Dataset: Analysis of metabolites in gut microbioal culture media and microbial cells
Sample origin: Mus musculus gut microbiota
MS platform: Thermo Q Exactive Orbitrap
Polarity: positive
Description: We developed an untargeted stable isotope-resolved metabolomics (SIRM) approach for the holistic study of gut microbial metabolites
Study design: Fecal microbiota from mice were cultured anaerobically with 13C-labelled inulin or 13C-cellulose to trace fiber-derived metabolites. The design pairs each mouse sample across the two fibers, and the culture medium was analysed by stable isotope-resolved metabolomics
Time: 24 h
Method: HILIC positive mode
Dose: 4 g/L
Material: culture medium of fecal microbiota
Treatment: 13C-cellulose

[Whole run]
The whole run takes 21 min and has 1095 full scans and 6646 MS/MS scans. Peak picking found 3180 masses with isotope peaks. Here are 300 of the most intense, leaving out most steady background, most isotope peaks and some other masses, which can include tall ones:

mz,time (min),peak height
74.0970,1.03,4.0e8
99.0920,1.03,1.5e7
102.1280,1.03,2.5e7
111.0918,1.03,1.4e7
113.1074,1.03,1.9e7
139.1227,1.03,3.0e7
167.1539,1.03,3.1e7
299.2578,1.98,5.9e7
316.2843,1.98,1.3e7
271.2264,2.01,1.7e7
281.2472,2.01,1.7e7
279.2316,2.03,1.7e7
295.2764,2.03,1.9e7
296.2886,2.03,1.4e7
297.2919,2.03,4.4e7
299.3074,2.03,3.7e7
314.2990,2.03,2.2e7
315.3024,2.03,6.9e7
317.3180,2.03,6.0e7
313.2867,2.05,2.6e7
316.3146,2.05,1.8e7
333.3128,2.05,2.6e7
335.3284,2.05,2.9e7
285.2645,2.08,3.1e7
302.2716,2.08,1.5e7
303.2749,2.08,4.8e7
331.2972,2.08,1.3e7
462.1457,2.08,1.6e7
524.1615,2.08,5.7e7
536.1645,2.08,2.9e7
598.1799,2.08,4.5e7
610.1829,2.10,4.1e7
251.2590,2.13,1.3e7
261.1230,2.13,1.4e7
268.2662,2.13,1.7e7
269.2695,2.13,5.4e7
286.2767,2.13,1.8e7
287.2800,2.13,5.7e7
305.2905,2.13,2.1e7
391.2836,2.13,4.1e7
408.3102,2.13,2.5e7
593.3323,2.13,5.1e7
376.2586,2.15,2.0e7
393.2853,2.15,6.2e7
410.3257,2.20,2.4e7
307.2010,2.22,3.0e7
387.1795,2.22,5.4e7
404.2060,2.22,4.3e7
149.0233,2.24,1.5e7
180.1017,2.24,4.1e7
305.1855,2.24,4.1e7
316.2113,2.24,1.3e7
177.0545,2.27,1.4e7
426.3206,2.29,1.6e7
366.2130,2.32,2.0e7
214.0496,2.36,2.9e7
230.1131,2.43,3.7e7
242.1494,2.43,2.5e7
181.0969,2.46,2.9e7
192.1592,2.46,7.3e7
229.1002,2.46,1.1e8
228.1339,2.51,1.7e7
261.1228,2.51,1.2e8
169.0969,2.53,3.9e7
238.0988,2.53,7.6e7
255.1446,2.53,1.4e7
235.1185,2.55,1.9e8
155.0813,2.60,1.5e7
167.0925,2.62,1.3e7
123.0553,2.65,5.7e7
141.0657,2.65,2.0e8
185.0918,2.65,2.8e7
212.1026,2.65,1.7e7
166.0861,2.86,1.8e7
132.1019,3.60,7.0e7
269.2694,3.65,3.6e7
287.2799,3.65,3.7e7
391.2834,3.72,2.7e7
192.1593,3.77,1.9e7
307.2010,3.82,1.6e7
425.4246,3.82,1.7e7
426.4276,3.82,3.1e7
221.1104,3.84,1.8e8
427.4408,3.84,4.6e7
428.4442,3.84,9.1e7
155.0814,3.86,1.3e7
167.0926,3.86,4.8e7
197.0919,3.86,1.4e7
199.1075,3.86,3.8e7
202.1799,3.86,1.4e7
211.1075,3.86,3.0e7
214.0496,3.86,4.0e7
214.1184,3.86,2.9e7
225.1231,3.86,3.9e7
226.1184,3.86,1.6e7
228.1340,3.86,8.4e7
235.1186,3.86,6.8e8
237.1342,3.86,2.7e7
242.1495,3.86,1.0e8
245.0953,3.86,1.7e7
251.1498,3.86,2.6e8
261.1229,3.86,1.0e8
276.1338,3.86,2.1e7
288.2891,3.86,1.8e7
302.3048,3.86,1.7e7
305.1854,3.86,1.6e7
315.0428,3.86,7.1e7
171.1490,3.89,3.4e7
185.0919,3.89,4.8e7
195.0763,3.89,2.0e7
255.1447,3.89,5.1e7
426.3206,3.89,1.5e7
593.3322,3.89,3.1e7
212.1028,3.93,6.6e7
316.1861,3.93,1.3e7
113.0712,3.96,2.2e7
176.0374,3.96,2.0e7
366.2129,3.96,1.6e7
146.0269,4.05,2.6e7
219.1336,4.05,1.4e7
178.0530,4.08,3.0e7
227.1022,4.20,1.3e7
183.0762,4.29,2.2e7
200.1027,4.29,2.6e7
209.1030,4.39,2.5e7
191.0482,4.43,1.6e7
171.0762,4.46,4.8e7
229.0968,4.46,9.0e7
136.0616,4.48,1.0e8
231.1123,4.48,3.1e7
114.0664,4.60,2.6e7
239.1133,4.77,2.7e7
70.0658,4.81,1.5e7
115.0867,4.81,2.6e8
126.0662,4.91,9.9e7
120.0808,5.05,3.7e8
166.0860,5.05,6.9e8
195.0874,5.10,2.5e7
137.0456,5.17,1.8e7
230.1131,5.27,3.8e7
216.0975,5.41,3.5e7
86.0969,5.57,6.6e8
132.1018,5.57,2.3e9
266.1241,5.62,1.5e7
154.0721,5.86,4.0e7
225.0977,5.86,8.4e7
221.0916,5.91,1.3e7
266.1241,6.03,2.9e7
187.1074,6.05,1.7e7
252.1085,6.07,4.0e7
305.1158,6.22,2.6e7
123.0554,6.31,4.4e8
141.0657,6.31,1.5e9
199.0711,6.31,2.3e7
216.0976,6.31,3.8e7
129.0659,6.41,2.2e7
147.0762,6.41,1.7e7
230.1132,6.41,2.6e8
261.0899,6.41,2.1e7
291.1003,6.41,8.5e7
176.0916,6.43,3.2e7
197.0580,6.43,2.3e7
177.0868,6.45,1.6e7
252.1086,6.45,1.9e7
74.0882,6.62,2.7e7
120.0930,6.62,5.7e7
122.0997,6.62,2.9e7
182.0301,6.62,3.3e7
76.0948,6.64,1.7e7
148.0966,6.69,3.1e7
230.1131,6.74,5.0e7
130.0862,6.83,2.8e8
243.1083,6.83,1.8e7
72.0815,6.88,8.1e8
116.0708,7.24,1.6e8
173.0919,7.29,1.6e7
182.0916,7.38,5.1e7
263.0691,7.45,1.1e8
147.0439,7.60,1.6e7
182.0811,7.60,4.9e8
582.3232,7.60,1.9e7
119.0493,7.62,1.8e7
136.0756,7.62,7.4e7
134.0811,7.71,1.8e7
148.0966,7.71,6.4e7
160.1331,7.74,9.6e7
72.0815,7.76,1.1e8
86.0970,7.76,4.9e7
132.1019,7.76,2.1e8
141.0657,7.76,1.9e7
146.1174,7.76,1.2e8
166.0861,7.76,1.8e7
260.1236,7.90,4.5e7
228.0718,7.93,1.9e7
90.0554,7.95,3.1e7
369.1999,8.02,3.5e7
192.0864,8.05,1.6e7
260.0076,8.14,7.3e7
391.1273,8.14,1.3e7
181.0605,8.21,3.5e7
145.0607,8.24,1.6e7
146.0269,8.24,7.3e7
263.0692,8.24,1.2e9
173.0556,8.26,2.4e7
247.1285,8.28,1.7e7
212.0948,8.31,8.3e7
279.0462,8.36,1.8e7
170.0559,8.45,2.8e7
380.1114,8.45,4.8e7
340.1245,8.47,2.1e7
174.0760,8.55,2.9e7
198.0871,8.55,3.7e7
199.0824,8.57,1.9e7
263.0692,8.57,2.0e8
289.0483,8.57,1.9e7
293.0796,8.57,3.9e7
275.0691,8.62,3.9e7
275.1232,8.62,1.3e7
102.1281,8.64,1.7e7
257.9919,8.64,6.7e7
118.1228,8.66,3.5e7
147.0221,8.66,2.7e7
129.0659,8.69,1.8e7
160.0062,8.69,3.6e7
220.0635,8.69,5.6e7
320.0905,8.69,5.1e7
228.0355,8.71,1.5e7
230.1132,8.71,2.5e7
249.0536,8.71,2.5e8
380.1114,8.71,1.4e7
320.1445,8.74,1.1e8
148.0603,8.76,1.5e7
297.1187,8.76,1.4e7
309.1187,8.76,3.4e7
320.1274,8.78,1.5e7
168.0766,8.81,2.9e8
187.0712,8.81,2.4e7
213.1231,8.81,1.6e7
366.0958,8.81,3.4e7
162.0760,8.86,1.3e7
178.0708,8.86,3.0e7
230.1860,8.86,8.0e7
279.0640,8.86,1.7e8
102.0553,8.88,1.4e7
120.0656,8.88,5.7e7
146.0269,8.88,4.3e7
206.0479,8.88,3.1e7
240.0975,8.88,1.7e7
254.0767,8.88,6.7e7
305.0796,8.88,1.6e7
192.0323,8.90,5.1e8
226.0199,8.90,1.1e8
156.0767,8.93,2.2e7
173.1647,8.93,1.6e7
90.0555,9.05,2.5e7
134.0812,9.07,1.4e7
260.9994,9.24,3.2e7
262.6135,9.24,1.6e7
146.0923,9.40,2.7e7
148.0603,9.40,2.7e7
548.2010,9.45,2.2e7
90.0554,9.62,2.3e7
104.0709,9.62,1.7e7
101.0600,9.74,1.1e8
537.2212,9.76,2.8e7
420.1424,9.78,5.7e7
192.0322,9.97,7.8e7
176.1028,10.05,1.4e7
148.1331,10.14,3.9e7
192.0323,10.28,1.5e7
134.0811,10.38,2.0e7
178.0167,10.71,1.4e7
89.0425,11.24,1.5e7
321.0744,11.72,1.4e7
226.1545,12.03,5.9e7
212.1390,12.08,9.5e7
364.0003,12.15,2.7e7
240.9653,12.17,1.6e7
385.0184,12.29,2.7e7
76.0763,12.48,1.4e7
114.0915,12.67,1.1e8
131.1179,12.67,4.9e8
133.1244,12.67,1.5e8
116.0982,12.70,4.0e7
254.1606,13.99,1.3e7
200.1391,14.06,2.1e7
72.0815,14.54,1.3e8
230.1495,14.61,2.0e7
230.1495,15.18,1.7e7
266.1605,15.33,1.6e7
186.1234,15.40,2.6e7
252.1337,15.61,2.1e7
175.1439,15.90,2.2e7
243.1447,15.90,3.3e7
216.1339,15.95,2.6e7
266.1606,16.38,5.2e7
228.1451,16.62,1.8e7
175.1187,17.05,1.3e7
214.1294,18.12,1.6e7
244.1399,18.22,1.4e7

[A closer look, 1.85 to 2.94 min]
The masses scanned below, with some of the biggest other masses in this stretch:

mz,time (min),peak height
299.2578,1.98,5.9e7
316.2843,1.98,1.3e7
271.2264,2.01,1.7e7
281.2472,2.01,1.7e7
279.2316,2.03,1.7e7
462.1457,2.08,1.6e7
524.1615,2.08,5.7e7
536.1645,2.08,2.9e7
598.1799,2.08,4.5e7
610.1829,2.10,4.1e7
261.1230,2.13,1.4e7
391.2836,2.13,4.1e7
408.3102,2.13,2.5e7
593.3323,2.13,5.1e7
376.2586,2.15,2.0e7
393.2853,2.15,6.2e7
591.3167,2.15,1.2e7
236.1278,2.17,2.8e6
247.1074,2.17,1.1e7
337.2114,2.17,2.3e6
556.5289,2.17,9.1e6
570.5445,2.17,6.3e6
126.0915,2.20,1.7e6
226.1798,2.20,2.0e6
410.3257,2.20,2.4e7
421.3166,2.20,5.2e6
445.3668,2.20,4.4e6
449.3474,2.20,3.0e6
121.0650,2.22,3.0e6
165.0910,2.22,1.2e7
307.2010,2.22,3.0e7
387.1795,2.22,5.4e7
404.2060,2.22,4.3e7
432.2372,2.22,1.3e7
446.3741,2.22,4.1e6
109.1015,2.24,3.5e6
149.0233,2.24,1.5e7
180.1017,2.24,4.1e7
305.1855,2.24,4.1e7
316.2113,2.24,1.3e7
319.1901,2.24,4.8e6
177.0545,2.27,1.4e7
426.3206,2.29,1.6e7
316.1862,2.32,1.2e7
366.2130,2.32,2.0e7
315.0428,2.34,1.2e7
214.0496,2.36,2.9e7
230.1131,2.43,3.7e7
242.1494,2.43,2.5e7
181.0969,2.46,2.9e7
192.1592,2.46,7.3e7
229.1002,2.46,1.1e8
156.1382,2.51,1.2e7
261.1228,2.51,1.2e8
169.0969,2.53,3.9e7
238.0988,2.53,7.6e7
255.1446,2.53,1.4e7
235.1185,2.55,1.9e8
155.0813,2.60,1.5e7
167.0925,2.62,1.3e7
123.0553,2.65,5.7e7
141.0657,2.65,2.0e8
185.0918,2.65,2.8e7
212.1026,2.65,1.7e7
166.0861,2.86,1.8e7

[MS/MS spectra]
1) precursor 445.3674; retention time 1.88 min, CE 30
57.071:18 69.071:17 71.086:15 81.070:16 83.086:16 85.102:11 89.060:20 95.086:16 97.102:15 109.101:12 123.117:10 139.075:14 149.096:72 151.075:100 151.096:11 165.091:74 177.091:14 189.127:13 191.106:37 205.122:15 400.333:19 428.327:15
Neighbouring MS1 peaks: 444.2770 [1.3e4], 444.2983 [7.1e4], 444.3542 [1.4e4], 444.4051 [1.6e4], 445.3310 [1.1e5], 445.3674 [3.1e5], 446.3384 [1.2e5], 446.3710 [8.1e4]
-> Ion formula probably C29H49O3+. (p = 0.78). Class: Prenol lipids.
Peak formulas, by exact mass:
m/z 57.071 C4H9+
m/z 69.071 C5H9+
m/z 71.086 C5H11+
m/z 81.070 C6H9+
m/z 83.086 C6H11+
m/z 85.102 C6H13+
m/z 95.086 C7H11+
m/z 97.102 C7H13+
m/z 109.101 C8H13+
m/z 123.117 C9H15+
m/z 139.075 C8H11O2+
m/z 149.096 C10H13O+
m/z 151.075 C9H11O2+
m/z 165.091 C10H13O2+
m/z 177.091 C11H13O2+
m/z 189.127 C13H17O+
m/z 191.106 C12H15O2+
m/z 205.122 C13H17O2+
m/z 400.333 C27H44O2+•

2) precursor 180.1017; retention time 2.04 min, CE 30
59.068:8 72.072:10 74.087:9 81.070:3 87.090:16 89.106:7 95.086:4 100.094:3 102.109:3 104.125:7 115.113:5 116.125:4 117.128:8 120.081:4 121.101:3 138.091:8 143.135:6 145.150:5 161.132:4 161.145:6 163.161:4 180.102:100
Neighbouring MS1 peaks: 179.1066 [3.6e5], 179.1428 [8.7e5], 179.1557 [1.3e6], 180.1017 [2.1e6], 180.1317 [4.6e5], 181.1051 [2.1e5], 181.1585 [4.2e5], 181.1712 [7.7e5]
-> Ion C10H14NO2+, likely [M+H]+ of C10H13NO2; structure open.

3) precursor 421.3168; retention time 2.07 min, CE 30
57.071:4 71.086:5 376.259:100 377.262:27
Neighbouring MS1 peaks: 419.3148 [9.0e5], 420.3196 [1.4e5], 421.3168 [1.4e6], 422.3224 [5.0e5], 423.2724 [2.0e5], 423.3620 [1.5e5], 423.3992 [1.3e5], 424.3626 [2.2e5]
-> Ion formula probably C23H41N4O3+. (p = 0.51).
Peak formulas, by exact mass:
m/z 57.071 C4H9+
m/z 71.086 C5H11+
m/z 376.259 C21H34N3O3+ (loss of C2H7N)

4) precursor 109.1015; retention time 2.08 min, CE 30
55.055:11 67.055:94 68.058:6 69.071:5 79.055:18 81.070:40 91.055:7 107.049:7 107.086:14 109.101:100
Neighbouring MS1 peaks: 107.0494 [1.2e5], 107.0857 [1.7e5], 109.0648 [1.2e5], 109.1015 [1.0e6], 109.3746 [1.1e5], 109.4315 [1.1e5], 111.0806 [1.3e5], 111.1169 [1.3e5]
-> This mass peaks at the same time as that of scan 1, whose fragments include this mass, so it may be a piece formed before the scan. Without that clue: The ion is C8H13+. (p = 1.00).
Peak formulas, by exact mass:
m/z 55.055 C4H7+ (loss of C4H6)
m/z 67.055 C5H7+ (loss of C3H6)
m/z 69.071 C5H9+ (loss of C3H4)
m/z 79.055 C6H7+ (loss of C2H6)
m/z 81.070 C6H9+ (loss of C2H4)
m/z 109.101 precursor

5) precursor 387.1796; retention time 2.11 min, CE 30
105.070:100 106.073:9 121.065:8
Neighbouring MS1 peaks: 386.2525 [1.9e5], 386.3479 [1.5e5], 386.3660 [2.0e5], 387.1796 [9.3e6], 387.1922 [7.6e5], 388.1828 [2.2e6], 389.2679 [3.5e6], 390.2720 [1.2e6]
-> Tentatively Cc1ccc(C2OC3COC(c4ccc(C)cc4)OC3C(C(O)CO)O2)cc1 (C22H26O6, [M+H]+). (p = 0.51).
Ranked candidates for C22H26O6 [M+H]+:
Cc1ccc(C2OC3COC(c4ccc(C)cc4)OC3C(C(O)CO)O2)cc1 0.51
Cc1ccc(C2OCC(C3OC(c4ccc(C)cc4)OC3C(O)CO)O2)cc1 0.05
Cc1ccc(C2OCC(C(O)C(O)C3COC(c4ccc(C)cc4)O3)O2)cc1 0.04
something else 0.40
Peak formulas, by exact mass:
m/z 105.070 C8H9+
m/z 121.065 C8H9O+

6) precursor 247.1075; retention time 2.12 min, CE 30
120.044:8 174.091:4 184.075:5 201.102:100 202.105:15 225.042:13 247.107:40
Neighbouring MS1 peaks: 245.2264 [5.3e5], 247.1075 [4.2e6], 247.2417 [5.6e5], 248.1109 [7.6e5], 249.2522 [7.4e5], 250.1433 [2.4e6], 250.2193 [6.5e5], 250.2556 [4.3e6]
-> Ion C13H15N2O3+, likely [M+H]+ of C13H14N2O3; structure open. (p = 0.95).
Peak formulas, by exact mass:
m/z 120.044 C7H6NO+
m/z 174.091 C11H12NO+ (loss of C2H3NO2)
m/z 184.075 C12H10NO+ (loss of CH5NO2)
m/z 201.102 C12H13N2O+ (loss of CH2O2)
m/z 247.107 precursor

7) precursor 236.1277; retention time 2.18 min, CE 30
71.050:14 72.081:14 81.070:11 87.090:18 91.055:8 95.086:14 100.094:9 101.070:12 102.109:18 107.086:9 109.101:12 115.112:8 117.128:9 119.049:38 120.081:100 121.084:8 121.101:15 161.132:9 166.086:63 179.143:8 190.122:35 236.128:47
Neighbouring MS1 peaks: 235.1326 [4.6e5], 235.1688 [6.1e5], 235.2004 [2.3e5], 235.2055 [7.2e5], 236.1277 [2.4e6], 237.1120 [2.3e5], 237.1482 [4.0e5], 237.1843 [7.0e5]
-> Tentatively Phe-C4:0, CCCC(=O)NC(Cc1ccccc1)C(=O)O (C13H17NO3, [M+H]+). (p = 0.50).
Ranked candidates for C13H17NO3 [M+H]+:
Phe-C4:0, CCCC(=O)NC(Cc1ccccc1)C(=O)O 0.50
2-(2-methylpropanoylamino)-3-phenylpropanoic acid, CC(C)C(=O)NC(Cc1ccccc1)C(=O)O 0.07
something else 0.43
Peak formulas, by exact mass:
m/z 71.050 C4H7O+
m/z 72.081 C4H10N+
m/z 81.070 C6H9+
m/z 91.055 C7H7+
m/z 95.086 C7H11+
m/z 107.086 C8H11+
m/z 109.101 C8H13+
m/z 115.112 C7H15O+
m/z 119.049 C8H7O+
m/z 120.081 C8H10N+
m/z 121.101 C9H13+
m/z 161.132 C12H17+ (loss of CHNO3)
m/z 166.086 C9H12NO2+ (loss of C4H6O)
m/z 190.122 C12H16NO+ (loss of CH2O2)
m/z 236.128 precursor

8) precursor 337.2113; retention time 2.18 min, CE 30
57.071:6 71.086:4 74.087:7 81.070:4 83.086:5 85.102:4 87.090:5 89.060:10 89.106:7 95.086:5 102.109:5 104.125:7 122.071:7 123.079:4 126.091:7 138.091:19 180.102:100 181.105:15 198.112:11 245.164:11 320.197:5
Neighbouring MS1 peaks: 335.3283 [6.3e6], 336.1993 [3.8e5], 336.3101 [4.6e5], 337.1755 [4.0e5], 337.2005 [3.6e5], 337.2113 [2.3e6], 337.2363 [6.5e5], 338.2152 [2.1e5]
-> Low-mass fragments fit 122.071 C6H8N3+, 89.060 C4H9O2+, 83.086 C6H11+, 57.071 C4H9+. Candidate ion formulas, none certain: C18H29N2O4+ 0.45. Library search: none.

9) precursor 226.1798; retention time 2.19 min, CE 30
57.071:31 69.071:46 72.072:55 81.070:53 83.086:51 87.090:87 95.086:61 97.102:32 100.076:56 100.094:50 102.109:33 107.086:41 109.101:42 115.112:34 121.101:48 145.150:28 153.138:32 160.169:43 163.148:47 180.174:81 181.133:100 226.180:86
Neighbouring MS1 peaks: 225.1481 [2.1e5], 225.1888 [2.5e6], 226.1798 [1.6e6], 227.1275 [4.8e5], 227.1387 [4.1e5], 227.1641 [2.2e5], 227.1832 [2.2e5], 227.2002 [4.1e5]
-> Ion formula probably C13H24NO2+. (p = 0.87).
Ranked candidates:
CC(=O)C=CC12OC1(C)CCCC2(C)C as [M+NH4]+ 0.10
C=C(C)CCC1CC=[N+]([O-])OC1C(C)(C)C as [M+H]+ 0.03
something else 0.87
Peak formulas, by exact mass:
m/z 57.071 C4H9+
m/z 69.071 C5H9+
m/z 81.070 C6H9+
m/z 83.086 C6H11+
m/z 95.086 C7H11+
m/z 97.102 C7H13+
m/z 100.076 C5H10NO+
m/z 107.086 C8H11+
m/z 109.101 C8H13+
m/z 115.112 C7H15O+
m/z 121.101 C9H13+
m/z 160.169 C9H22NO+ (loss of C4H2O)
m/z 163.148 C12H19+ (loss of CH5NO2)
m/z 180.174 C12H22N+ (loss of CH2O2)
m/z 226.180 precursor

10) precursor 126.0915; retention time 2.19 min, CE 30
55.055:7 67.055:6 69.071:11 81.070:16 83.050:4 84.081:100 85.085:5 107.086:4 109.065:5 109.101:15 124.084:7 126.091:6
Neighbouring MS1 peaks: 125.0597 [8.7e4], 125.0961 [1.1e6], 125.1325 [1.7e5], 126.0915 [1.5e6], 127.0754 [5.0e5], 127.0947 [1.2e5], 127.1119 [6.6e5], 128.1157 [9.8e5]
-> Ion C7H12NO+, likely [M+H]+ of C7H11NO; structure open. (p = 0.84).
Peak formulas, by exact mass:
m/z 55.055 C4H7+ (loss of C3H5NO)
m/z 67.055 C5H7+ (loss of C2H5NO)
m/z 69.071 C5H9+ (loss of C2H3NO)
m/z 81.070 C6H9+ (loss of CH3NO)
m/z 83.050 C5H7O+ (loss of C2H5N)
m/z 84.081 C5H10N+ (loss of C2H2O)
m/z 109.065 C7H9O+ (loss of NH3)
m/z 126.091 precursor

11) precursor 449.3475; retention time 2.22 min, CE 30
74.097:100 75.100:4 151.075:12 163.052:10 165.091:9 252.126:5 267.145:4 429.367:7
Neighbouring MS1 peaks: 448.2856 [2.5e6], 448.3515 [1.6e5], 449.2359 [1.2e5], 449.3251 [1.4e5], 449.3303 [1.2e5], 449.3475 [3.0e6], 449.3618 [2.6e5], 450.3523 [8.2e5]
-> Low-mass fragments fit 74.097 C4H12N+. Candidate ion formulas, none certain: C25H45N4O3+ 0.30. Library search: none.

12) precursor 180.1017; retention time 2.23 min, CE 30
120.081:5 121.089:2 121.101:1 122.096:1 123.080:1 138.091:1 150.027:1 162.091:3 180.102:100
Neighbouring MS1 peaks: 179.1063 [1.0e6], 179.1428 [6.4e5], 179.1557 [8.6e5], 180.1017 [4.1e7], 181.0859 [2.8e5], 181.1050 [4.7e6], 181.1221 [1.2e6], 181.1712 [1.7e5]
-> The ion is C10H14NO2+. (p = 1.00).
Peak formulas, by exact mass:
m/z 120.081 C8H10N+ (loss of C2H4O2)
m/z 121.089 C8H11N+•
m/z 121.101 C9H13+ (loss of CHNO2)
m/z 122.096 C8H12N+ (loss of C2H2O2)
m/z 123.080 C8H11O+ (loss of C2H3NO)
m/z 138.091 C8H12NO+ (loss of C2H2O)
m/z 162.091 C10H12NO+ (loss of H2O)
m/z 180.102 precursor

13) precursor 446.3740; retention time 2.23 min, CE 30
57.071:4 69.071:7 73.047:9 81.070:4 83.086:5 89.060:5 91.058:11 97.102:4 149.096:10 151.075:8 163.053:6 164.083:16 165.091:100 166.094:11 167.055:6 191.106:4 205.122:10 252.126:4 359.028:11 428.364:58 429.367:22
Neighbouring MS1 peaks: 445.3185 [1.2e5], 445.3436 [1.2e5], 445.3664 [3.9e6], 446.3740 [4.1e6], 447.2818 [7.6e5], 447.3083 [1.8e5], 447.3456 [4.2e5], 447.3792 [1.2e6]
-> Losses from the precursor: H2O to 428.364. Candidate ion formulas, none certain: C27H48N3O2+ 0.87; C25H53NO3P+ 0.12. The first would be C27H47N3O2 as [M+H]+. If C27H48N3O2+: assigned ions: 428.364 C27H46N3O+, 205.122 C13H17O2+, 191.106 C12H15O2+, 165.091 C10H13O2+, 164.083 C8H10N3O+, 151.075 C9H11O2+, 149.096 C10H13O+, 97.102 C7H13+, 83.086 C6H11+, 81.070 C6H9+, 69.071 C5H9+, 57.071 C4H9+. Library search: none.

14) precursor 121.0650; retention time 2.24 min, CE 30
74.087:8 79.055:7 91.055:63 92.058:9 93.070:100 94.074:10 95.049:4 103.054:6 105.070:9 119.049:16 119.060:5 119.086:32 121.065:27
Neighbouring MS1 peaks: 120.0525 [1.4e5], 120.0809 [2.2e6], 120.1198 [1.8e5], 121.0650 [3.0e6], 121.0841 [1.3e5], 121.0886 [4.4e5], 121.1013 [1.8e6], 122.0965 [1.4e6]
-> The ion is C8H9O+. (p = 1.00). Class: Benzene and substituted derivatives.
Peak formulas, by exact mass:
m/z 79.055 C6H7+ (loss of C2H2O)
m/z 91.055 C7H7+ (loss of CH2O)
m/z 93.070 C7H9+ (loss of CO)
m/z 95.049 C6H7O+ (loss of C2H2)
m/z 103.054 C8H7+ (loss of H2O)
m/z 121.065 precursor

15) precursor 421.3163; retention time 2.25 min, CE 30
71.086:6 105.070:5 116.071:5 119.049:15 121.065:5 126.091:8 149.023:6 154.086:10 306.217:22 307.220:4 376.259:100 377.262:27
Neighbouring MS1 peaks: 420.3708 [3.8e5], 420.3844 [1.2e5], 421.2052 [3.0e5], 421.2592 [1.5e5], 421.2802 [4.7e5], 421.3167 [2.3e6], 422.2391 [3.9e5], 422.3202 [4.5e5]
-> Losses from the precursor: C2H7N to 376.259. Low-mass fragments fit 116.071 C5H10NO2+, 105.070 C8H9+, 71.086 C5H11+. Candidate ion formulas, none certain: C23H41N4O3+ 0.39. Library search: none.

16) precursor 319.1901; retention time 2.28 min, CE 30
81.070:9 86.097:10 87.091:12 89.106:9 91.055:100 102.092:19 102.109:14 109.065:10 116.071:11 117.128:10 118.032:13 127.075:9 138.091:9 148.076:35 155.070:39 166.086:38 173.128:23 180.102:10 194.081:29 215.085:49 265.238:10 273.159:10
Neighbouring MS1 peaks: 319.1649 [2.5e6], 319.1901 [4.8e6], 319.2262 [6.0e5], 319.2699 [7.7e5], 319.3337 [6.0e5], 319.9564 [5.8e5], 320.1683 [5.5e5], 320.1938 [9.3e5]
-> Low-mass fragments fit 117.128 C7H17O+, 116.071 C5H10NO2+, 102.092 C5H12NO+, 91.055 C7H7+, 86.097 C5H12N+, 81.070 C6H9+. No formula scored well. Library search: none. The spectrum may be mixed.

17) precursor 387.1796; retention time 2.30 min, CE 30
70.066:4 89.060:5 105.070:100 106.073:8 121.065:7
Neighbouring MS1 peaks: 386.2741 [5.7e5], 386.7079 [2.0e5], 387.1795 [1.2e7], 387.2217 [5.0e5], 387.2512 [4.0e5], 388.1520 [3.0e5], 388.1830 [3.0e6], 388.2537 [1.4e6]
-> Ion C22H27O6+, likely [M+H]+ of C22H26O6; structure open. (p = 0.91).
Ranked candidates for C22H26O6 [M+H]+:
Cc1ccc(C2OC3COC(c4ccc(C)cc4)OC3C(C(O)CO)O2)cc1 0.51
Cc1ccc(C2OCC(C3OC(c4ccc(C)cc4)OC3C(O)CO)O2)cc1 0.05
Cc1ccc(C2OCC(C(O)C(O)C3COC(c4ccc(C)cc4)O3)O2)cc1 0.04
something else 0.40
Peak formulas, by exact mass:
m/z 105.070 C8H9+
m/z 121.065 C8H9O+

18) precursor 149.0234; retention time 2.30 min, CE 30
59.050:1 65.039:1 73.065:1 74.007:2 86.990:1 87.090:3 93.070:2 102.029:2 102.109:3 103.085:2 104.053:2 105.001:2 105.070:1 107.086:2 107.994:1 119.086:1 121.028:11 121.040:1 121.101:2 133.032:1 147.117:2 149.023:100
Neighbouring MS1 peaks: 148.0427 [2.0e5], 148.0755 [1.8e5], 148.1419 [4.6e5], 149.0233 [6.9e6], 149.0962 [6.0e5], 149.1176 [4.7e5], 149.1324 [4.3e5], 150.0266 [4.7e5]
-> Ion formula probably C8H5O3+.

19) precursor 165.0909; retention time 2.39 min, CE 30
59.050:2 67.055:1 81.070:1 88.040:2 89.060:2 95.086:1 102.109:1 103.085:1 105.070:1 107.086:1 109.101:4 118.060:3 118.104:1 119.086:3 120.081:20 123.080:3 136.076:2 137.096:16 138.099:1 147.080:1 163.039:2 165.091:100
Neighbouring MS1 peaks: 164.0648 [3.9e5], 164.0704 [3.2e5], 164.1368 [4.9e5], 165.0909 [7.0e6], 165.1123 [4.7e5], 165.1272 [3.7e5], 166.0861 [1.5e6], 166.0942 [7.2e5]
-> Losses from the precursor: CO to 137.096, C2H2O to 123.080, CH2O2 to 119.086. Low-mass fragments fit 120.081 C8H10N+, 119.086 C9H11+, 109.101 C8H13+, 107.086 C8H11+, 105.070 C8H9+, 95.086 C7H11+, 89.060 C4H9O2+, 67.055 C5H7+, 59.050 C3H7O+. No formula scored well. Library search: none.

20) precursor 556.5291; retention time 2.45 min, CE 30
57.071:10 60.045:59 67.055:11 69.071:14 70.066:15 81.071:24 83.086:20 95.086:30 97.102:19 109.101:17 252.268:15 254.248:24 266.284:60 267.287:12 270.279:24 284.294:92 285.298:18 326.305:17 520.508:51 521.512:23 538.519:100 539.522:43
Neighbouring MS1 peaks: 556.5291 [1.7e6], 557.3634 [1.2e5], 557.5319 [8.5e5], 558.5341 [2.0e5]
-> Ion C34H70NO4+, likely [M+H]+ of C34H69NO4; structure open. (p = 0.96).
Peak formulas, by exact mass:
m/z 57.071 C4H9+
m/z 60.045 C2H6NO+
m/z 67.055 C5H7+
m/z 69.071 C5H9+
m/z 70.066 C4H8N+
m/z 81.071 C6H9+
m/z 83.086 C6H11+
m/z 95.086 C7H11+
m/z 97.102 C7H13+
m/z 109.101 C8H13+
m/z 252.268 C17H34N+
m/z 254.248 C16H32NO+
m/z 266.284 C18H36N+
m/z 270.279 C17H36NO+
m/z 284.294 C18H38NO+
m/z 326.305 C20H40NO2+
m/z 520.508 C34H66NO2+ (loss of 2 H2O)
m/z 538.519 C34H68NO3+ (loss of H2O)

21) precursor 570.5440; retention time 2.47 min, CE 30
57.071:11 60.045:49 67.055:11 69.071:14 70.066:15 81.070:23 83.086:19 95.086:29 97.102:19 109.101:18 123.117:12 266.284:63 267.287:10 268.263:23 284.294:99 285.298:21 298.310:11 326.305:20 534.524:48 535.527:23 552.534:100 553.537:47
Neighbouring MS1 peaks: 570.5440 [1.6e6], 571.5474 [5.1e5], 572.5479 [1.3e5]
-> Ion C35H72NO4+, likely [M+H]+ of C35H71NO4; structure open. (p = 0.99).
Peak formulas, by exact mass:
m/z 57.071 C4H9+
m/z 60.045 C2H6NO+
m/z 67.055 C5H7+
m/z 69.071 C5H9+
m/z 70.066 C4H8N+
m/z 81.070 C6H9+
m/z 83.086 C6H11+
m/z 95.086 C7H11+
m/z 97.102 C7H13+
m/z 109.101 C8H13+
m/z 123.117 C9H15+
m/z 266.284 C18H36N+
m/z 268.263 C17H34NO+
m/z 284.294 C18H38NO+
m/z 298.310 C19H40NO+
m/z 326.305 C20H40NO2+
m/z 534.524 C35H68NO2+ (loss of 2 H2O)
m/z 552.534 C35H70NO3+ (loss of H2O)

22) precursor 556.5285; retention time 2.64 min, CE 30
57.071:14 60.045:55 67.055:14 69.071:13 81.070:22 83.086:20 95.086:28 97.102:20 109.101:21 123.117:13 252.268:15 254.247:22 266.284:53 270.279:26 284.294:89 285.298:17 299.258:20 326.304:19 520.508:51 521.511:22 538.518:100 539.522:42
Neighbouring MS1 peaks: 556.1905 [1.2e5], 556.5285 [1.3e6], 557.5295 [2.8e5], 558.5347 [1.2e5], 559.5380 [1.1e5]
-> Ion C34H70NO4+, likely [M+H]+ of C34H69NO4; structure open. (p = 0.97).
Peak formulas, by exact mass:
m/z 57.071 C4H9+
m/z 60.045 C2H6NO+
m/z 67.055 C5H7+
m/z 69.071 C5H9+
m/z 81.070 C6H9+
m/z 83.086 C6H11+
m/z 95.086 C7H11+
m/z 97.102 C7H13+
m/z 109.101 C8H13+
m/z 123.117 C9H15+
m/z 252.268 C17H34N+
m/z 254.247 C16H32NO+
m/z 266.284 C18H36N+
m/z 270.279 C17H36NO+
m/z 284.294 C18H38NO+
m/z 299.258 C18H35O3+
m/z 326.304 C20H40NO2+
m/z 520.508 C34H66NO2+ (loss of 2 H2O)
m/z 538.518 C34H68NO3+ (loss of H2O)

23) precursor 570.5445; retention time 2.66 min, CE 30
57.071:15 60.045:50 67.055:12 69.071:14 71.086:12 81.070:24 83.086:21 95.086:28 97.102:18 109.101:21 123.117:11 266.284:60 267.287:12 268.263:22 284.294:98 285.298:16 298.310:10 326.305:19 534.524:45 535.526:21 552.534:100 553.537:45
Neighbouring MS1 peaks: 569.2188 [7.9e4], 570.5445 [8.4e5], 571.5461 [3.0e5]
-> Ion C35H72NO4+, likely [M+H]+ of C35H71NO4; structure open. (p = 0.99).
Peak formulas, by exact mass:
m/z 57.071 C4H9+
m/z 60.045 C2H6NO+
m/z 67.055 C5H7+
m/z 69.071 C5H9+
m/z 71.086 C5H11+
m/z 81.070 C6H9+
m/z 83.086 C6H11+
m/z 95.086 C7H11+
m/z 97.102 C7H13+
m/z 109.101 C8H13+
m/z 123.117 C9H15+
m/z 266.284 C18H36N+
m/z 268.263 C17H34NO+
m/z 284.294 C18H38NO+
m/z 298.310 C19H40NO+
m/z 326.305 C20H40NO2+
m/z 534.524 C35H68NO2+ (loss of 2 H2O)
m/z 552.534 C35H70NO3+ (loss of H2O)

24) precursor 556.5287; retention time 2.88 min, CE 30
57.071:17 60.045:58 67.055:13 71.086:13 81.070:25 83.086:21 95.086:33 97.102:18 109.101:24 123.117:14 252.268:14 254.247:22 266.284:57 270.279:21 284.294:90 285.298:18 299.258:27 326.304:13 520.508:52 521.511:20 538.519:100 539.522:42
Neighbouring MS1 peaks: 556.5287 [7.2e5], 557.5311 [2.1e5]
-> Ion C34H70NO4+, likely [M+H]+ of C34H69NO4; structure open. (p = 0.97).
Peak formulas, by exact mass:
m/z 57.071 C4H9+
m/z 60.045 C2H6NO+
m/z 67.055 C5H7+
m/z 71.086 C5H11+
m/z 81.070 C6H9+
m/z 83.086 C6H11+
m/z 95.086 C7H11+
m/z 97.102 C7H13+
m/z 109.101 C8H13+
m/z 123.117 C9H15+
m/z 252.268 C17H34N+
m/z 254.247 C16H32NO+
m/z 266.284 C18H36N+
m/z 270.279 C17H36NO+
m/z 284.294 C18H38NO+
m/z 299.258 C18H35O3+
m/z 326.304 C20H40NO2+
m/z 520.508 C34H66NO2+ (loss of 2 H2O)
m/z 538.519 C34H68NO3+ (loss of H2O)

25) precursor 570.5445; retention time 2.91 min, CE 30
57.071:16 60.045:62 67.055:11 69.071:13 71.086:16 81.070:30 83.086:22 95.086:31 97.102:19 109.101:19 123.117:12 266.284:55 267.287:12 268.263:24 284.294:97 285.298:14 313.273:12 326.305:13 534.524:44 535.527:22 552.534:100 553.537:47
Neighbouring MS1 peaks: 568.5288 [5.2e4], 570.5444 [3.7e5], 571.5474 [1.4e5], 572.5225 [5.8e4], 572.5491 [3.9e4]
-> Ion C35H72NO4+, likely [M+H]+ of C35H71NO4; structure open. (p = 0.99).
Peak formulas, by exact mass:
m/z 57.071 C4H9+
m/z 60.045 C2H6NO+
m/z 67.055 C5H7+
m/z 69.071 C5H9+
m/z 71.086 C5H11+
m/z 81.070 C6H9+
m/z 83.086 C6H11+
m/z 95.086 C7H11+
m/z 97.102 C7H13+
m/z 109.101 C8H13+
m/z 123.117 C9H15+
m/z 266.284 C18H36N+
m/z 268.263 C17H34NO+
m/z 284.294 C18H38NO+
m/z 313.273 C19H37O3+
m/z 326.305 C20H40NO2+
m/z 534.524 C35H68NO2+ (loss of 2 H2O)
m/z 552.534 C35H70NO3+ (loss of H2O)

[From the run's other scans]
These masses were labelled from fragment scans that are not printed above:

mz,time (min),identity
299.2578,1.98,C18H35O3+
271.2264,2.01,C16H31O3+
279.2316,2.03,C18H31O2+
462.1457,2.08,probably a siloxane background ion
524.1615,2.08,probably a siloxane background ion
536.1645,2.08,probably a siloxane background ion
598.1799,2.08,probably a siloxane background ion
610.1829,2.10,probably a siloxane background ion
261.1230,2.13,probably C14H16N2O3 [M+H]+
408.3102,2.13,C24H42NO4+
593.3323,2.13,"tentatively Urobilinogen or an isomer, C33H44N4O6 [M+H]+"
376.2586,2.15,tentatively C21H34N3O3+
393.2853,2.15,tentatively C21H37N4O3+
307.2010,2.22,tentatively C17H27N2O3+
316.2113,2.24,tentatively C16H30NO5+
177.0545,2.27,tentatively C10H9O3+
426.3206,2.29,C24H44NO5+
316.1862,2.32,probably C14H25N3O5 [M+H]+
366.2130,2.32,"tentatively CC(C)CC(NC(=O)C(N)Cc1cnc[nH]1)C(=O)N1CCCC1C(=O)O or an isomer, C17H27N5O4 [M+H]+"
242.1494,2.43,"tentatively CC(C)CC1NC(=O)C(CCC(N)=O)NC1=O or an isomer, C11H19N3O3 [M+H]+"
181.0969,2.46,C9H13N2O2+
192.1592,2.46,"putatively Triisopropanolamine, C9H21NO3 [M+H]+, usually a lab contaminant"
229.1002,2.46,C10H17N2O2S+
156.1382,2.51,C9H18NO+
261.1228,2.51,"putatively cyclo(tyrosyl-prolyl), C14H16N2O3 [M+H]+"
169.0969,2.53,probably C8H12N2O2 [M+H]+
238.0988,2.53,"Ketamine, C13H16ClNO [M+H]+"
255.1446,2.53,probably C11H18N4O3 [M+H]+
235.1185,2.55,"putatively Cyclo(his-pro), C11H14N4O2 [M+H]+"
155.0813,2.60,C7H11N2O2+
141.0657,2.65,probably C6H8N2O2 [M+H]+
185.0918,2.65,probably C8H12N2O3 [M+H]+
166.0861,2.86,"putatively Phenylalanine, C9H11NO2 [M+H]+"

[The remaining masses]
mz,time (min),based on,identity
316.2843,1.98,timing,probably [M+NH4]+ of the molecule that gives 299.2578 (C18H34O3)
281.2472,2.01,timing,probably [M+H-H2O]+ of the molecule that gives 299.2578 (C18H34O3)
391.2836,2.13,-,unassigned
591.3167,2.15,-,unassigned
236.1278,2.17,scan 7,"tentatively Phe-C4:0, C13H17NO3 [M+H]+"
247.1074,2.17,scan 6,probably C13H14N2O3 [M+H]+
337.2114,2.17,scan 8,unassigned
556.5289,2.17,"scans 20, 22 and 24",probably C34H69NO4 [M+H]+
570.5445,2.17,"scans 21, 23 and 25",probably C35H71NO4 [M+H]+
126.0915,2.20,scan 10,probably C7H11NO [M+H]+
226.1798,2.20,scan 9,tentatively C13H24NO2+
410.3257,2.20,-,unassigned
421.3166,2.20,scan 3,tentatively C23H41N4O3+
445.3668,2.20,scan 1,tentatively C29H49O3+
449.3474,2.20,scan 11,unassigned
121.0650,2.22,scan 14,C8H9O+
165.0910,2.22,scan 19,unassigned
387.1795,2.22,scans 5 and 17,"tentatively Cc1ccc(C2OC3COC(c4ccc(C)cc4)OC3C(C(O)CO)O2)cc1, C22H26O6 [M+H]+"
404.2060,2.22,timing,probably [M+NH4]+ of the molecule that gives 387.1795 (C22H26O6)
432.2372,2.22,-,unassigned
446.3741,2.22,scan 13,unassigned
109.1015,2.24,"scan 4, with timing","C8H13+, probably an in-source fragment of the molecule that gives 556.5289 (C34H69NO4)"
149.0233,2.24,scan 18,tentatively C8H5O3+
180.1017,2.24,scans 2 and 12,probably C10H13NO2 [M+H]+
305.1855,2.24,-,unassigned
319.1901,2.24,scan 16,unassigned
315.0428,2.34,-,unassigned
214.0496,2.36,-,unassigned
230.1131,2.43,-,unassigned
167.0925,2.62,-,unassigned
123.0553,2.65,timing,probably [M+H-H2O]+ of the molecule that gives 141.0657 (C6H8N2O2)
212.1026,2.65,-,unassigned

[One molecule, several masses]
- At 1.98 min, 3 masses probably come from one molecule, C18H34O3: 299.2578 [M+H]+, 316.2843 [M+NH4]+ and 281.2472 [M+H-H2O]+.
- At 2.17 min, 2 masses probably come from one molecule, C34H69NO4: 556.5289 [M+H]+ and 109.1015 fragment.
- At 2.22 min, 2 masses probably come from one molecule, tentatively Cc1ccc(C2OC3COC(c4ccc(C)cc4)OC3C(C(O)CO)O2)cc1 (C22H26O6): 387.1795 [M+H]+ and 404.2060 [M+NH4]+.
- At 2.65 min, 2 masses probably come from one molecule, C6H8N2O2: 141.0657 [M+H]+ and 123.0553 [M+H-H2O]+.